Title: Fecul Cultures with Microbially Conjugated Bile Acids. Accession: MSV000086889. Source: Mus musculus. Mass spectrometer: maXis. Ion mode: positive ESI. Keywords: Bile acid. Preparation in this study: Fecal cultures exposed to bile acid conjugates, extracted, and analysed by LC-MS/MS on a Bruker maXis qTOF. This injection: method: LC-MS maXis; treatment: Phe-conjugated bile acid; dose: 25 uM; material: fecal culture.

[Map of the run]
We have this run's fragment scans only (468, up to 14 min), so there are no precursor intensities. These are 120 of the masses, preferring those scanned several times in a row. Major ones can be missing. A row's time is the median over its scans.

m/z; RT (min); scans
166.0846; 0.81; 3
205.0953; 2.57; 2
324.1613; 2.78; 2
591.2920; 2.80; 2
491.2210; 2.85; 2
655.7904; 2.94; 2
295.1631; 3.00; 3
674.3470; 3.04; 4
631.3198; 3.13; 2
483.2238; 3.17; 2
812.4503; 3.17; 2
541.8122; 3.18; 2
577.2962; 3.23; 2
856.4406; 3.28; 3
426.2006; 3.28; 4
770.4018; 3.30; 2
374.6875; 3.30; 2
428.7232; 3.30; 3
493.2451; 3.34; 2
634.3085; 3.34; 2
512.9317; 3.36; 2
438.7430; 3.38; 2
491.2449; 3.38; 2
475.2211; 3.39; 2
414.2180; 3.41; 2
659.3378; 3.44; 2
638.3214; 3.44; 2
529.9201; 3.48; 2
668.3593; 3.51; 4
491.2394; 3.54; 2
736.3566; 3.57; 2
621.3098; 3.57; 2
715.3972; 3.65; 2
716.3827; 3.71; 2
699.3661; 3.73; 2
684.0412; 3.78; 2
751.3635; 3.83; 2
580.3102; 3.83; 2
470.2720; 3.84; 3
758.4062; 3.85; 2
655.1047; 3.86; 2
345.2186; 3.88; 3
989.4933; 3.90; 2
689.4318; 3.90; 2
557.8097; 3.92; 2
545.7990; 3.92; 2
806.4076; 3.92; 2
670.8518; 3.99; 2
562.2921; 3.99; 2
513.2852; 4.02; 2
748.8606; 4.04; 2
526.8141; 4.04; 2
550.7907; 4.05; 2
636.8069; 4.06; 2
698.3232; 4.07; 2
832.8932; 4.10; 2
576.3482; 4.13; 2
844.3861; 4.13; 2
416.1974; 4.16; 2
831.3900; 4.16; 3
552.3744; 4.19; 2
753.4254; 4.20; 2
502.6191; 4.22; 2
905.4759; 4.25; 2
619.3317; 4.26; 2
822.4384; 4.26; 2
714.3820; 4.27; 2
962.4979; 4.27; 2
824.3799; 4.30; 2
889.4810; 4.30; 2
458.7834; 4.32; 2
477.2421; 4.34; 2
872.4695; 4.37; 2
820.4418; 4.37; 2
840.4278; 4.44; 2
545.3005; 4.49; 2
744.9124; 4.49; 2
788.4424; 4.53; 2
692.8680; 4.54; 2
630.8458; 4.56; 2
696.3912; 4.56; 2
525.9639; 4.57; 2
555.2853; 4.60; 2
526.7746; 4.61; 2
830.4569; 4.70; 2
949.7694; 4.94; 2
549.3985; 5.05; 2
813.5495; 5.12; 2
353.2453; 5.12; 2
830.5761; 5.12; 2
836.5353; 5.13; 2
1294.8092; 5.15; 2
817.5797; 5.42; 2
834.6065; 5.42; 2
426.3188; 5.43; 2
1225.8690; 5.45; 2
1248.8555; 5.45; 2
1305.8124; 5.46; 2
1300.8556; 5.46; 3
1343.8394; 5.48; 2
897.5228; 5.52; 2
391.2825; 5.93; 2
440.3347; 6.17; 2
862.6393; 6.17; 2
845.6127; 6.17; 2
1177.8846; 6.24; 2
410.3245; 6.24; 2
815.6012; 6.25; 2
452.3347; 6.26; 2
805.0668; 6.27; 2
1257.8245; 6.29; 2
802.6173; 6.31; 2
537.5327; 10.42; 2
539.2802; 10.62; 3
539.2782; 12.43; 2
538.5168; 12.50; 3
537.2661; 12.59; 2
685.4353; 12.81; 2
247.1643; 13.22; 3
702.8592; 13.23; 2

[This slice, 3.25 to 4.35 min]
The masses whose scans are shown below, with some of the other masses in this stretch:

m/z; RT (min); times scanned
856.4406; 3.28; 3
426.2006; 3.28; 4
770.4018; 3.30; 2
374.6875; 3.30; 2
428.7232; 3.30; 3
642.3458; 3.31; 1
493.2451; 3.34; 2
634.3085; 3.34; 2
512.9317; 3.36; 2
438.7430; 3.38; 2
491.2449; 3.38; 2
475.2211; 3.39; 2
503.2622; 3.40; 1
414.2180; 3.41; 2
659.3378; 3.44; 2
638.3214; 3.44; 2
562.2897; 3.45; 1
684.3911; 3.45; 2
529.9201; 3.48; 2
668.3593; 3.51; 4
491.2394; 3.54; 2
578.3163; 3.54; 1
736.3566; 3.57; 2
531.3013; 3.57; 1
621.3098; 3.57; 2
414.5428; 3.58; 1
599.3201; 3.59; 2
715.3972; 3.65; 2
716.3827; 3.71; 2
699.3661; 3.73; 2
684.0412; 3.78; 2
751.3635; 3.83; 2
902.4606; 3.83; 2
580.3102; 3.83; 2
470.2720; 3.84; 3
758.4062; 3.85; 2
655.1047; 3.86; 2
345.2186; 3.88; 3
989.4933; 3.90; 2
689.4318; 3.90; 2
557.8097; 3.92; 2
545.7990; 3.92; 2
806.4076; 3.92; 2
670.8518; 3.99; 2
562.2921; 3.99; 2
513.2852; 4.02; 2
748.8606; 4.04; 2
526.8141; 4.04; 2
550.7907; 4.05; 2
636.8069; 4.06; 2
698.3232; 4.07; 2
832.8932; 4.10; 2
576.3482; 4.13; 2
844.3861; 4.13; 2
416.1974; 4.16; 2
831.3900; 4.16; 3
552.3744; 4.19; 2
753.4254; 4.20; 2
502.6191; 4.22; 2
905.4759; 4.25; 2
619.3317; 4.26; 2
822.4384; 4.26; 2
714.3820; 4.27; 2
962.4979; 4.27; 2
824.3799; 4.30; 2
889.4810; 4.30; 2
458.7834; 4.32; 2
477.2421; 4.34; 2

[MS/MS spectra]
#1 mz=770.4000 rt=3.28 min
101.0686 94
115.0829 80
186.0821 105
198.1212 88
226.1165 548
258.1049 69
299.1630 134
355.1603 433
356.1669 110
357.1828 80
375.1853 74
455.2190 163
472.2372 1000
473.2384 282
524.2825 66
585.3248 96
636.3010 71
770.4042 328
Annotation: Best ion formula, uncertain: C33H56N9O12+.
Fragment ions:
  770.4042: precursor
  226.1165: C10H16N3O3+

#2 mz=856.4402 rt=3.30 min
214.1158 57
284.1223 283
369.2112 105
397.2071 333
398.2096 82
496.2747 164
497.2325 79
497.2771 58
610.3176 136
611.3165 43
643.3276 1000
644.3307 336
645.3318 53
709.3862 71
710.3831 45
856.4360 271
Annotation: C37H62N9O14+; most likely C37H61N9O14 as [M+H]+. No structure assigned. Class: Carboxylic acids and derivatives.
Ranked candidates for C37H61N9O14 [M+H]+:
  CCC(C)C(NC(=O)C(CCC(=O)O)NC(=O)CNC(=O)C1CCCN1C(=O)C(NC(=O)C(N)CC(N)=O)C(C)C)C(=O)NC(C(=O)NC(CCC(=O)O)C(=O)O)C(C)C (in silico): 0.07
  CC(C)CC(NC(=O)C(CCC(=O)O)NC(=O)CNC(=O)C1CCCN1C(=O)C(NC(=O)C(N)CC(N)=O)C(C)C)C(=O)NC(C(=O)NC(CCC(=O)O)C(=O)O)C(C)C (in silico): 0.04
  something else: 0.89

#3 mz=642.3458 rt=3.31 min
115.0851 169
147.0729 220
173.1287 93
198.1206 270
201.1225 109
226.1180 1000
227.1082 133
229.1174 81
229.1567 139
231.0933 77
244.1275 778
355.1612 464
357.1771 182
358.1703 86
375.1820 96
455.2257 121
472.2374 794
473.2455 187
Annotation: C28H48N7O10+; most likely C28H47N7O10 as [M+H]+. No structure assigned. This scan alone may not settle the call.
Fragment ions:
  355.1612: C15H23N4O6+
  231.0933: C4H15N4O7+
  229.1567: C16H21O+
  226.1180: C10H16N3O3+
  201.1225: C9H17N2O3+
  173.1287: C8H17N2O2+
  115.0851: C5H11N2O+

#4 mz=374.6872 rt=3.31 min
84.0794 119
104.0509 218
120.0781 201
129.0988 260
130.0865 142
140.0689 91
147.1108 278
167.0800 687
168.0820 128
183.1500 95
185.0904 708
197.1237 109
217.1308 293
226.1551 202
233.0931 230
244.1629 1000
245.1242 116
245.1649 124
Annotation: Fragments with one fitting formula: 147.1108 C6H15N2O2+, 130.0865 C6H12NO2+, 84.0794 C5H10N+. No formula scored well. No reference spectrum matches.

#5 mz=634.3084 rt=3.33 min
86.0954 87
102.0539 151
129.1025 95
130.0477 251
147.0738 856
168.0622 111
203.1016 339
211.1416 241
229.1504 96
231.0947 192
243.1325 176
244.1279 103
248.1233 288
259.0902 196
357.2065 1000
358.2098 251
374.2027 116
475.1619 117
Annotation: Fragments with one fitting formula: 147.0738 C5H11N2O3+, 129.1025 C6H13N2O+, 102.0539 C4H8NO2+, 86.0954 C5H12N+. No formula scored well. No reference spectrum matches.

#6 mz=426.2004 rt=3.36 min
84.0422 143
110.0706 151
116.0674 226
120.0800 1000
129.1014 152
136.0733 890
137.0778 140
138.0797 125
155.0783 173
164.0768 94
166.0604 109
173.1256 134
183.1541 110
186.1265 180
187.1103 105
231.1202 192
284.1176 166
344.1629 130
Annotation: Tentatively Phe-Tyr-Pro, NC(Cc1ccccc1)C(=O)NC(Cc1ccc(O)cc1)C(=O)N1CCCC1C(=O)O or a related isomer (C23H27N3O5, [M+H]+). Class: Carboxylic acids and derivatives. This scan alone may not settle the call.
Fragment ions:
  231.1202: C11H19O5+
  187.1103: C13H15O+
  186.1265: C13H16N+
  173.1256: C8H17N2O2+
  166.0604: C7H8N3O2+
  136.0733: C8H10NO+
  129.1014: C6H13N2O+
  120.0800: C8H10N+
  110.0706: C5H8N3+
  84.0422: C4H6NO+

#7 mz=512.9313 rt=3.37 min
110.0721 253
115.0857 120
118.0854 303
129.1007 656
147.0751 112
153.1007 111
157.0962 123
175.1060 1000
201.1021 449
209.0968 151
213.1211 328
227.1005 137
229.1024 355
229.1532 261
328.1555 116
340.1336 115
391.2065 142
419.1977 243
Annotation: Fragments with one fitting formula: 118.0854 C5H12NO2+, 115.0857 C5H11N2O+. No formula scored well. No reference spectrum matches.

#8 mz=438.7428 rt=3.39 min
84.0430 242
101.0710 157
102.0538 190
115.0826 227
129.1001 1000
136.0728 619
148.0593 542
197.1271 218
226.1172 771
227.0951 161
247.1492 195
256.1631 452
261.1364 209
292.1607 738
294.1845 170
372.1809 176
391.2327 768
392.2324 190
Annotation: Fragments with one fitting formula: 102.0538 C4H8NO2+, 101.0710 C4H9N2O+. No formula scored well. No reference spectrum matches.

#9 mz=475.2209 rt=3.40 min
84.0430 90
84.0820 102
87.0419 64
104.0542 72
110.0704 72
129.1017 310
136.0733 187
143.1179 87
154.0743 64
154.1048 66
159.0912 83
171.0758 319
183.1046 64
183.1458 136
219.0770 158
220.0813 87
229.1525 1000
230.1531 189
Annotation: C20H35N4O7S+; most likely C20H34N4O7S as [M+H]+. No structure assigned. This scan alone may not settle the call.
Ranked candidates for C20H34N4O7S [M+H]+:
  CCC(C)C(NC(=O)C1CCCN1C(=O)C(CCSC)NC(=O)C(N)CC(=O)O)C(=O)O (in silico): 0.08
  CSCCC(NC(=O)C(N)CC(=O)O)C(=O)N1CCCC1C(=O)NC(CC(C)C)C(=O)O (in silico): 0.03
  something else: 0.89
Fragment ions:
  229.1525: C11H21N2O3+
  220.0813: C8H14NO6+
  171.0758: C7H11N2O3+
  159.0912: C10H11N2+
  143.1179: C7H15N2O+
  129.1017: C6H13N2O+
  110.0704: C5H8N3+
  84.0430: C4H6NO+

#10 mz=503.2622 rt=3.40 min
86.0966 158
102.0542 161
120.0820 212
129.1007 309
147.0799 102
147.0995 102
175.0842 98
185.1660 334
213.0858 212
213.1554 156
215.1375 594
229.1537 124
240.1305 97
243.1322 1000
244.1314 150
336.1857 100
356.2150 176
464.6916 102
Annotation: Fragments with one fitting formula: 102.0542 C4H8NO2+, 86.0966 C5H12N+. Often a marker: 86.0966 (leucine or isoleucine immonium); isomers are possible. No formula scored well. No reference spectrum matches.

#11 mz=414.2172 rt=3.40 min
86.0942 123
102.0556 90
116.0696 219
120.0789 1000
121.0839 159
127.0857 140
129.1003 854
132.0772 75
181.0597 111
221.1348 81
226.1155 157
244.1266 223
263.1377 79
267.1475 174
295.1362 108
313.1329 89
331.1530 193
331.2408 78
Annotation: Fragments with one fitting formula: 116.0696 C5H10NO2+, 102.0556 C4H8NO2+, 86.0942 C5H12N+. No formula scored well. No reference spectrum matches.

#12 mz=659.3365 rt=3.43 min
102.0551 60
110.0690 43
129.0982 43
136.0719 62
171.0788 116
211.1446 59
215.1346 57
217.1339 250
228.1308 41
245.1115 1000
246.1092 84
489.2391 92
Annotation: Tentatively CC(NC(=O)C(N)C(C)C)C(=O)N1CCCC1C(=O)NC(Cc1ccccc1)C(=O)N1CCCC1C(=O)NC(CCC(=O)O)C(=O)O or a related isomer (C32H46N6O9, [M+H]+). Class: Carboxylic acids and derivatives. This scan alone may not settle the call.
Fragment ions:
  217.1339: C13H17N2O+
  211.1446: C16H19+
  171.0788: C12H11O+
  110.0690: C5H8N3+
  102.0551: C4H8NO2+

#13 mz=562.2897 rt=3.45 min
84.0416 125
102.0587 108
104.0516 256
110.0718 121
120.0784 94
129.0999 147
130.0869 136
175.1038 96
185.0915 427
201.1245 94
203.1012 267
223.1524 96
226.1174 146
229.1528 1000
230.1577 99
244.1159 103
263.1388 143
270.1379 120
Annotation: C24H44N5O8S+; most likely C24H43N5O8S as [M+H]+. No structure assigned. This scan alone may not settle the call.
Fragment ions:
  229.1528: C11H21N2O3+
  226.1174: C10H16N3O3+
  203.1012: C8H15N2O4+
  185.0915: C8H13N2O3+
  120.0784: C8H10N+
  104.0516: C4H10NS+

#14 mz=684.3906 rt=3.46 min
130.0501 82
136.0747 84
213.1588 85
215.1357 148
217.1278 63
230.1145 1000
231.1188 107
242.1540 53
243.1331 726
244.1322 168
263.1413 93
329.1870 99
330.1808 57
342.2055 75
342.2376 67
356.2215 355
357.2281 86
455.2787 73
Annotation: C31H54N7O10+; most likely C31H53N7O10 as [M+H]+. No structure assigned. Class: Carboxylic acids and derivatives.
Fragment ions:
  263.1413: C19H19O+
  217.1278: C8H17N4O3+
  213.1588: C11H21N2O2+
  136.0747: C8H10NO+
  130.0501: C5H8NO3+

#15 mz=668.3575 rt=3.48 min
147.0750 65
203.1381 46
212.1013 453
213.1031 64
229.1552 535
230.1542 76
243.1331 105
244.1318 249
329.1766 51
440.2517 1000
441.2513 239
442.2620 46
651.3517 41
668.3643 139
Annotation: C30H50N7O10+; most likely C30H49N7O10 as [M+H]+. No structure assigned. Class: Peptidomimetics. This scan alone may not settle the call.
Fragment ions:
  440.2517: C25H34N3O4+
  244.1318: C15H18NO2+
  230.1542: C15H20NO+
  212.1013: C9H14N3O3+
  203.1381: C9H19N2O3+
  147.0750: C5H11N2O3+

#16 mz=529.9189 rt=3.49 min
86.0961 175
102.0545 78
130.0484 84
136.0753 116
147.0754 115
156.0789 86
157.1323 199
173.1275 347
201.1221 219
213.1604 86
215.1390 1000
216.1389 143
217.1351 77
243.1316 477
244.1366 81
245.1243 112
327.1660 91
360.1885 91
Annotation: Fragments with one fitting formula: 102.0545 C4H8NO2+, 86.0961 C5H12N+. Often a marker: 86.0961 (leucine or isoleucine immonium); isomers are possible. No formula scored well. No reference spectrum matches.

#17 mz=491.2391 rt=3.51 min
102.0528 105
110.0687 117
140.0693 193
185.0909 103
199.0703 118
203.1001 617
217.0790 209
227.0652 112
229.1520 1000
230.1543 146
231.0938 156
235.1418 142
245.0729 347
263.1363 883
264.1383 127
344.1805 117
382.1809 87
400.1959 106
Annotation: Fragments with one fitting formula: 102.0528 C4H8NO2+. No formula scored well. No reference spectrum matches.

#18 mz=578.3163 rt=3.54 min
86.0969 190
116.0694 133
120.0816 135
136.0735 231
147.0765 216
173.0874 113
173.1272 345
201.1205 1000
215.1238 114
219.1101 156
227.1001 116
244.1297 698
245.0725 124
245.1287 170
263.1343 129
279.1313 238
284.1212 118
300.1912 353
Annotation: C28H44N5O8+; most likely C28H43N5O8 as [M+H]+. No structure assigned.
Fragment ions:
  284.1212: C12H18N3O5+
  279.1313: C14H19N2O4+
  227.1001: C10H15N2O4+
  219.1101: C12H15N2O2+
  173.1272: C8H17N2O2+
  147.0765: C5H11N2O3+
  116.0694: C5H10NO2+
  86.0969: C5H12N+

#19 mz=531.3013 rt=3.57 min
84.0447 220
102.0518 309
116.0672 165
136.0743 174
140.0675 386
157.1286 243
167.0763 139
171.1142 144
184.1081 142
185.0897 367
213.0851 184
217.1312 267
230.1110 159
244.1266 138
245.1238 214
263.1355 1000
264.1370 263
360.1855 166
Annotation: Fragments with one fitting formula: 84.0447 C4H6NO+. Often a marker: 84.0447 (glutamate or glutamine fragment); isomers are possible. No formula scored well. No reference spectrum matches.

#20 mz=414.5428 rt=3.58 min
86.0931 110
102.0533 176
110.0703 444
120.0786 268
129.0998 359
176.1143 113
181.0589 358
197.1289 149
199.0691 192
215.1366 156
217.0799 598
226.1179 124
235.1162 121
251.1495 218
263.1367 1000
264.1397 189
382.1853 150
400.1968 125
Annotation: Fragments with one fitting formula: 102.0533 C4H8NO2+. No formula scored well. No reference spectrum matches.

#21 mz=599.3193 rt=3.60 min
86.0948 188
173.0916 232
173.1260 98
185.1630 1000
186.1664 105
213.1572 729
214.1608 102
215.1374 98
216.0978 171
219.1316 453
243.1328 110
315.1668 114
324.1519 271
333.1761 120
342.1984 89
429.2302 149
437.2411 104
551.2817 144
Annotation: Fragments with one fitting formula: 86.0948 C5H12N+. Often a marker: 86.0948 (leucine or isoleucine immonium); isomers are possible. No formula scored well. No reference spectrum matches.

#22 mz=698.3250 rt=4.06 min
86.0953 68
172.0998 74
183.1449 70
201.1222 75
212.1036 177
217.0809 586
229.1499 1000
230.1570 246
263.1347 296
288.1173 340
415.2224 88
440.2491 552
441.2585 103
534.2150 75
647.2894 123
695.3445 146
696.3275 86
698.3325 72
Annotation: Fragments with one fitting formula: 86.0953 C5H12N+. No formula scored well. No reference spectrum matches.

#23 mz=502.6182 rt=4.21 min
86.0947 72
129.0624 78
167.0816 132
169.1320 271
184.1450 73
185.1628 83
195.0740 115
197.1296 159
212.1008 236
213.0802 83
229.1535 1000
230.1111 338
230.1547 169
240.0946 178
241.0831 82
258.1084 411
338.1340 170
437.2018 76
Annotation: Fragments with one fitting formula: 86.0947 C5H12N+. No formula scored well. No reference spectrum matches.

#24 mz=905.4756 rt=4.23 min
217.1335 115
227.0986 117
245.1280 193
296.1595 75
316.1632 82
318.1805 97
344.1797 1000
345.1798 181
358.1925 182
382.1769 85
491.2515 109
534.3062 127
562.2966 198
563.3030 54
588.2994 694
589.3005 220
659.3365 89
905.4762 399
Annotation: Tentatively CC(NC(=O)C(NC(=O)C(N)Cc1ccccc1)C(C)C)C(=O)N1CCCC1C(=O)NC(Cc1ccccc1)C(=O)N1CCCC1C(=O)NC(CCC(=O)O)C(=O)NC(C(=O)O)C(C)C or a related isomer (C46H64N8O11, [M+H]+). Class: Carboxylic acids and derivatives.
Fragment ions:
  905.4762: precursor
  316.1632: C17H22N3O3+
  217.1335: C13H17N2O+

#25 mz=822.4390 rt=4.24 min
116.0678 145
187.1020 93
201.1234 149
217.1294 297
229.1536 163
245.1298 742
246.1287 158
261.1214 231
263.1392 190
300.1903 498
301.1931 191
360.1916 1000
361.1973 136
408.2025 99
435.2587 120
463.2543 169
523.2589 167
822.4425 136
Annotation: C42H60N7O10+; most likely C42H59N7O10 as [M+H]+. No structure assigned. Class: Carboxylic acids and derivatives.
Ranked candidates for C42H59N7O10 [M+H]+:
  CC(C)CC(NC(=O)C(N)CO)C(=O)NC(C(=O)NC(Cc1ccc(O)cc1)C(=O)N1CCCC1C(=O)NC(Cc1ccccc1)C(=O)N1CCCC1C(=O)O)C(C)C (in silico): 0.11
  CCC(C)C(NC(=O)C(N)CO)C(=O)NC(C(=O)NC(Cc1ccc(O)cc1)C(=O)N1CCCC1C(=O)NC(Cc1ccccc1)C(=O)N1CCCC1C(=O)O)C(C)C (in silico): 0.04
  something else: 0.85
Fragment ions:
  822.4425: precursor
  261.1214: C14H17N2O3+
  246.1287: C7H16N7O3+
  245.1298: C19H17+
  229.1536: C11H21N2O3+
  201.1234: C9H17N2O3+

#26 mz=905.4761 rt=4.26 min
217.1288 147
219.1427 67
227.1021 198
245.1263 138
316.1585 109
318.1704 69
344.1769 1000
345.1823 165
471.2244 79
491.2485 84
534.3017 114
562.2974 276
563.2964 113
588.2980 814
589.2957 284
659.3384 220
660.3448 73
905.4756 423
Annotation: Tentatively CC(NC(=O)C(NC(=O)C(N)Cc1ccccc1)C(C)C)C(=O)N1CCCC1C(=O)NC(Cc1ccccc1)C(=O)N1CCCC1C(=O)NC(CCC(=O)O)C(=O)NC(C(=O)O)C(C)C or a related isomer (C46H64N8O11, [M+H]+). Class: Carboxylic acids and derivatives.
Fragment ions:
  905.4756: precursor
  245.1263: C14H17N2O2+
  219.1427: C8H19N4O3+
  217.1288: C8H17N4O3+

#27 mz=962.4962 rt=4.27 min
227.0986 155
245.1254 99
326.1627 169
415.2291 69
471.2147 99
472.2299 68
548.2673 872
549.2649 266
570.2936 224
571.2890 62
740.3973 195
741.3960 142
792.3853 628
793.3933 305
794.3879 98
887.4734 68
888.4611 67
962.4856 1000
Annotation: C48H68N9O12+; most likely C48H67N9O12 as [M+H]+. No structure assigned.
Ranked candidates for C48H67N9O12 [M+H]+:
  CC(NC(=O)C(N)C(C)C)C(=O)N1CCCC1C(=O)NC(Cc1ccccc1)C(=O)N1CCCC1C(=O)NC(CCC(=O)O)C(=O)NC(C(=O)NC(Cc1ccccc1)C(=O)NCC(=O)O)C(C)C (in silico): 0.14
  something else: 0.86

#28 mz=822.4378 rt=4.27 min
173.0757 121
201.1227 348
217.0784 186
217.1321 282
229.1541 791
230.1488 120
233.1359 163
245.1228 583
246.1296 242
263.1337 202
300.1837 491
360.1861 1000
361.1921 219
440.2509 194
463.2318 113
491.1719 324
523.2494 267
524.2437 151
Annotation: C42H60N7O10+; most likely C42H59N7O10 as [M+H]+. No structure assigned. This scan alone may not settle the call.
Ranked candidates for C42H59N7O10 [M+H]+:
  CC(C)CC(NC(=O)C(N)CO)C(=O)NC(C(=O)NC(Cc1ccc(O)cc1)C(=O)N1CCCC1C(=O)NC(Cc1ccccc1)C(=O)N1CCCC1C(=O)O)C(C)C (in silico): 0.09
  CCC(C)C(NC(=O)C(N)CO)C(=O)NC(C(=O)NC(Cc1ccc(O)cc1)C(=O)N1CCCC1C(=O)NC(Cc1ccccc1)C(=O)N1CCCC1C(=O)O)C(C)C (in silico): 0.03
  something else: 0.88
Fragment ions:
  491.1719: C22H27N4O9+
  300.1837: C9H26N5O6+
  263.1337: C9H19N4O5+
  245.1228: C9H17N4O4+
  230.1488: C10H20N3O3+
  229.1541: C11H21N2O3+
  217.1321: C13H17N2O+
  201.1227: C9H17N2O3+

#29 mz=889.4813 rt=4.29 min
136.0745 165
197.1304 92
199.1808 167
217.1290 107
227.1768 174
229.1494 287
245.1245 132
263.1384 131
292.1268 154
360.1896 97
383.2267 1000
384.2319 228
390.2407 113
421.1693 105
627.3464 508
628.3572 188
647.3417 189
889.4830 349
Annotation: Tentatively CCC(C)C(NC(=O)C1CCCN1C(=O)CNC(=O)C1CCCN1C(=O)C(Cc1ccccc1)NC(=O)C1CCCN1C(=O)C(Cc1ccc(O)cc1)NC(=O)C(N)C(C)C)C(=O)O or a related isomer (C46H64N8O10, [M+H]+). Class: Carboxylic acids and derivatives. This scan alone may not settle the call.
Ranked candidates for C46H64N8O10 [M+H]+:
  CCC(C)C(NC(=O)C1CCCN1C(=O)CNC(=O)C1CCCN1C(=O)C(Cc1ccccc1)NC(=O)C1CCCN1C(=O)C(Cc1ccc(O)cc1)NC(=O)C(N)C(C)C)C(=O)O: 0.34
  something else: 0.66
Fragment ions:
  889.4830: precursor
  227.1768: C17H23+
  199.1808: C11H23N2O+
  197.1304: C15H17+
  136.0745: C8H10NO+

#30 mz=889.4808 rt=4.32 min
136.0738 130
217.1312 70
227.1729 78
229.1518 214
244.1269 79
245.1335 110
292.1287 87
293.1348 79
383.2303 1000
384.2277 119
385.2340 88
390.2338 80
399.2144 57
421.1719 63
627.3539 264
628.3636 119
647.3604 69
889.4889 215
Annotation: Best ion formula, uncertain: C46H65N8O10+. This scan alone may not settle the call.
Fragment ions:
  245.1335: C8H17N6O3+
  217.1312: C13H17N2O+
  136.0738: C8H10NO+

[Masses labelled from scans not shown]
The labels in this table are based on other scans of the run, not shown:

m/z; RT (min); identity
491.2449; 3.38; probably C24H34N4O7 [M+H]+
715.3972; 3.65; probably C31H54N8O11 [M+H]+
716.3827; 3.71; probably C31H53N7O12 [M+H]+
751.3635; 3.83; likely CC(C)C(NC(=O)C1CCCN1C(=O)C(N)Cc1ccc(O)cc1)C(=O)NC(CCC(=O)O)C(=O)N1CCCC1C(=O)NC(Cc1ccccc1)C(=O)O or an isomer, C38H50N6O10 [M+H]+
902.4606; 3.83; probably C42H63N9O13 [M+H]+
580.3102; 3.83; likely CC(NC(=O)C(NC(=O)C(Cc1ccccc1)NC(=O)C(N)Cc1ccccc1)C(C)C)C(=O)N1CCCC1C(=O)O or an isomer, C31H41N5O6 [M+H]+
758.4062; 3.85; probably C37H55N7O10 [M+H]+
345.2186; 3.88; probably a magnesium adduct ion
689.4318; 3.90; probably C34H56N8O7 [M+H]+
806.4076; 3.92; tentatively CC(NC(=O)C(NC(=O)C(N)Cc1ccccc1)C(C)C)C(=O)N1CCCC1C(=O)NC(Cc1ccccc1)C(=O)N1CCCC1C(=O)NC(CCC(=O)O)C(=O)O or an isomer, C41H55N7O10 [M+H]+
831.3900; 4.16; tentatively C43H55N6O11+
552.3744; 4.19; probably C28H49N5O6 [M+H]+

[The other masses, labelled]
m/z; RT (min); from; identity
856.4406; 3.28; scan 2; probably C37H61N9O14 [M+H]+
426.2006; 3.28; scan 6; tentatively Phe-Tyr-Pro or an isomer, C23H27N3O5 [M+H]+
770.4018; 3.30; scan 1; tentatively C33H56N9O12+
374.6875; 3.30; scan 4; unlabelled
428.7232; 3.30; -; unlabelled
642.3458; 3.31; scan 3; probably C28H47N7O10 [M+H]+
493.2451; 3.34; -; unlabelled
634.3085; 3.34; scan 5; unlabelled
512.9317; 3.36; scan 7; unlabelled
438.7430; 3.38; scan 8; unlabelled
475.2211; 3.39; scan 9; probably C20H34N4O7S [M+H]+
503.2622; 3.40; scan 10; unlabelled
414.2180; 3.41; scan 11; unlabelled
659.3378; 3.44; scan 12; tentatively CC(NC(=O)C(N)C(C)C)C(=O)N1CCCC1C(=O)NC(Cc1ccccc1)C(=O)N1CCCC1C(=O)NC(CCC(=O)O)C(=O)O or an isomer, C32H46N6O9 [M+H]+
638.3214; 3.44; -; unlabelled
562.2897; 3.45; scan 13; probably C24H43N5O8S [M+H]+
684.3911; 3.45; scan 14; probably C31H53N7O10 [M+H]+
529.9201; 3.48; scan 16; unlabelled
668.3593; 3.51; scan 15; probably C30H49N7O10 [M+H]+
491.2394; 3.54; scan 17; unlabelled
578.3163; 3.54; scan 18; probably C28H43N5O8 [M+H]+
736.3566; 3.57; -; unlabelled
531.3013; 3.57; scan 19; unlabelled
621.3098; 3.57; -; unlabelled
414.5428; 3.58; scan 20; unlabelled
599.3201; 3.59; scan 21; unlabelled
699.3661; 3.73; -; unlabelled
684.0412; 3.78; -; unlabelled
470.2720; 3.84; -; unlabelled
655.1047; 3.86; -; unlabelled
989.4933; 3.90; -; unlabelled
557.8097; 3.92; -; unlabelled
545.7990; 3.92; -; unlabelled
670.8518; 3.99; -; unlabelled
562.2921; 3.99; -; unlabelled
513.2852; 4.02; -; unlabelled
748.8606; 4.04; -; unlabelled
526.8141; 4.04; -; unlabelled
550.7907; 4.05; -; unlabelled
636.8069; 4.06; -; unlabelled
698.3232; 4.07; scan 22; unlabelled
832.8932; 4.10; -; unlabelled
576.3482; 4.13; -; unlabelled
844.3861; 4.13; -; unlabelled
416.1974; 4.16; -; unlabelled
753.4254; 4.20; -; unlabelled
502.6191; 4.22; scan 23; unlabelled
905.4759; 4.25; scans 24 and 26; tentatively CC(NC(=O)C(NC(=O)C(N)Cc1ccccc1)C(C)C)C(=O)N1CCCC1C(=O)NC(Cc1ccccc1)C(=O)N1CCCC1C(=O)NC(CCC(=O)O)C(=O)NC(C(=O)O)C(C)C or an isomer, C46H64N8O11 [M+H]+
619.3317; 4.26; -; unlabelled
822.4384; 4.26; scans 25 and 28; probably C42H59N7O10 [M+H]+
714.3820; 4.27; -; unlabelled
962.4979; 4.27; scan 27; probably C48H67N9O12 [M+H]+
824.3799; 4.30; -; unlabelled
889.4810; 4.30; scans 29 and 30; tentatively CCC(C)C(NC(=O)C1CCCN1C(=O)CNC(=O)C1CCCN1C(=O)C(Cc1ccccc1)NC(=O)C1CCCN1C(=O)C(Cc1ccc(O)cc1)NC(=O)C(N)C(C)C)C(=O)O or an isomer, C46H64N8O10 [M+H]+
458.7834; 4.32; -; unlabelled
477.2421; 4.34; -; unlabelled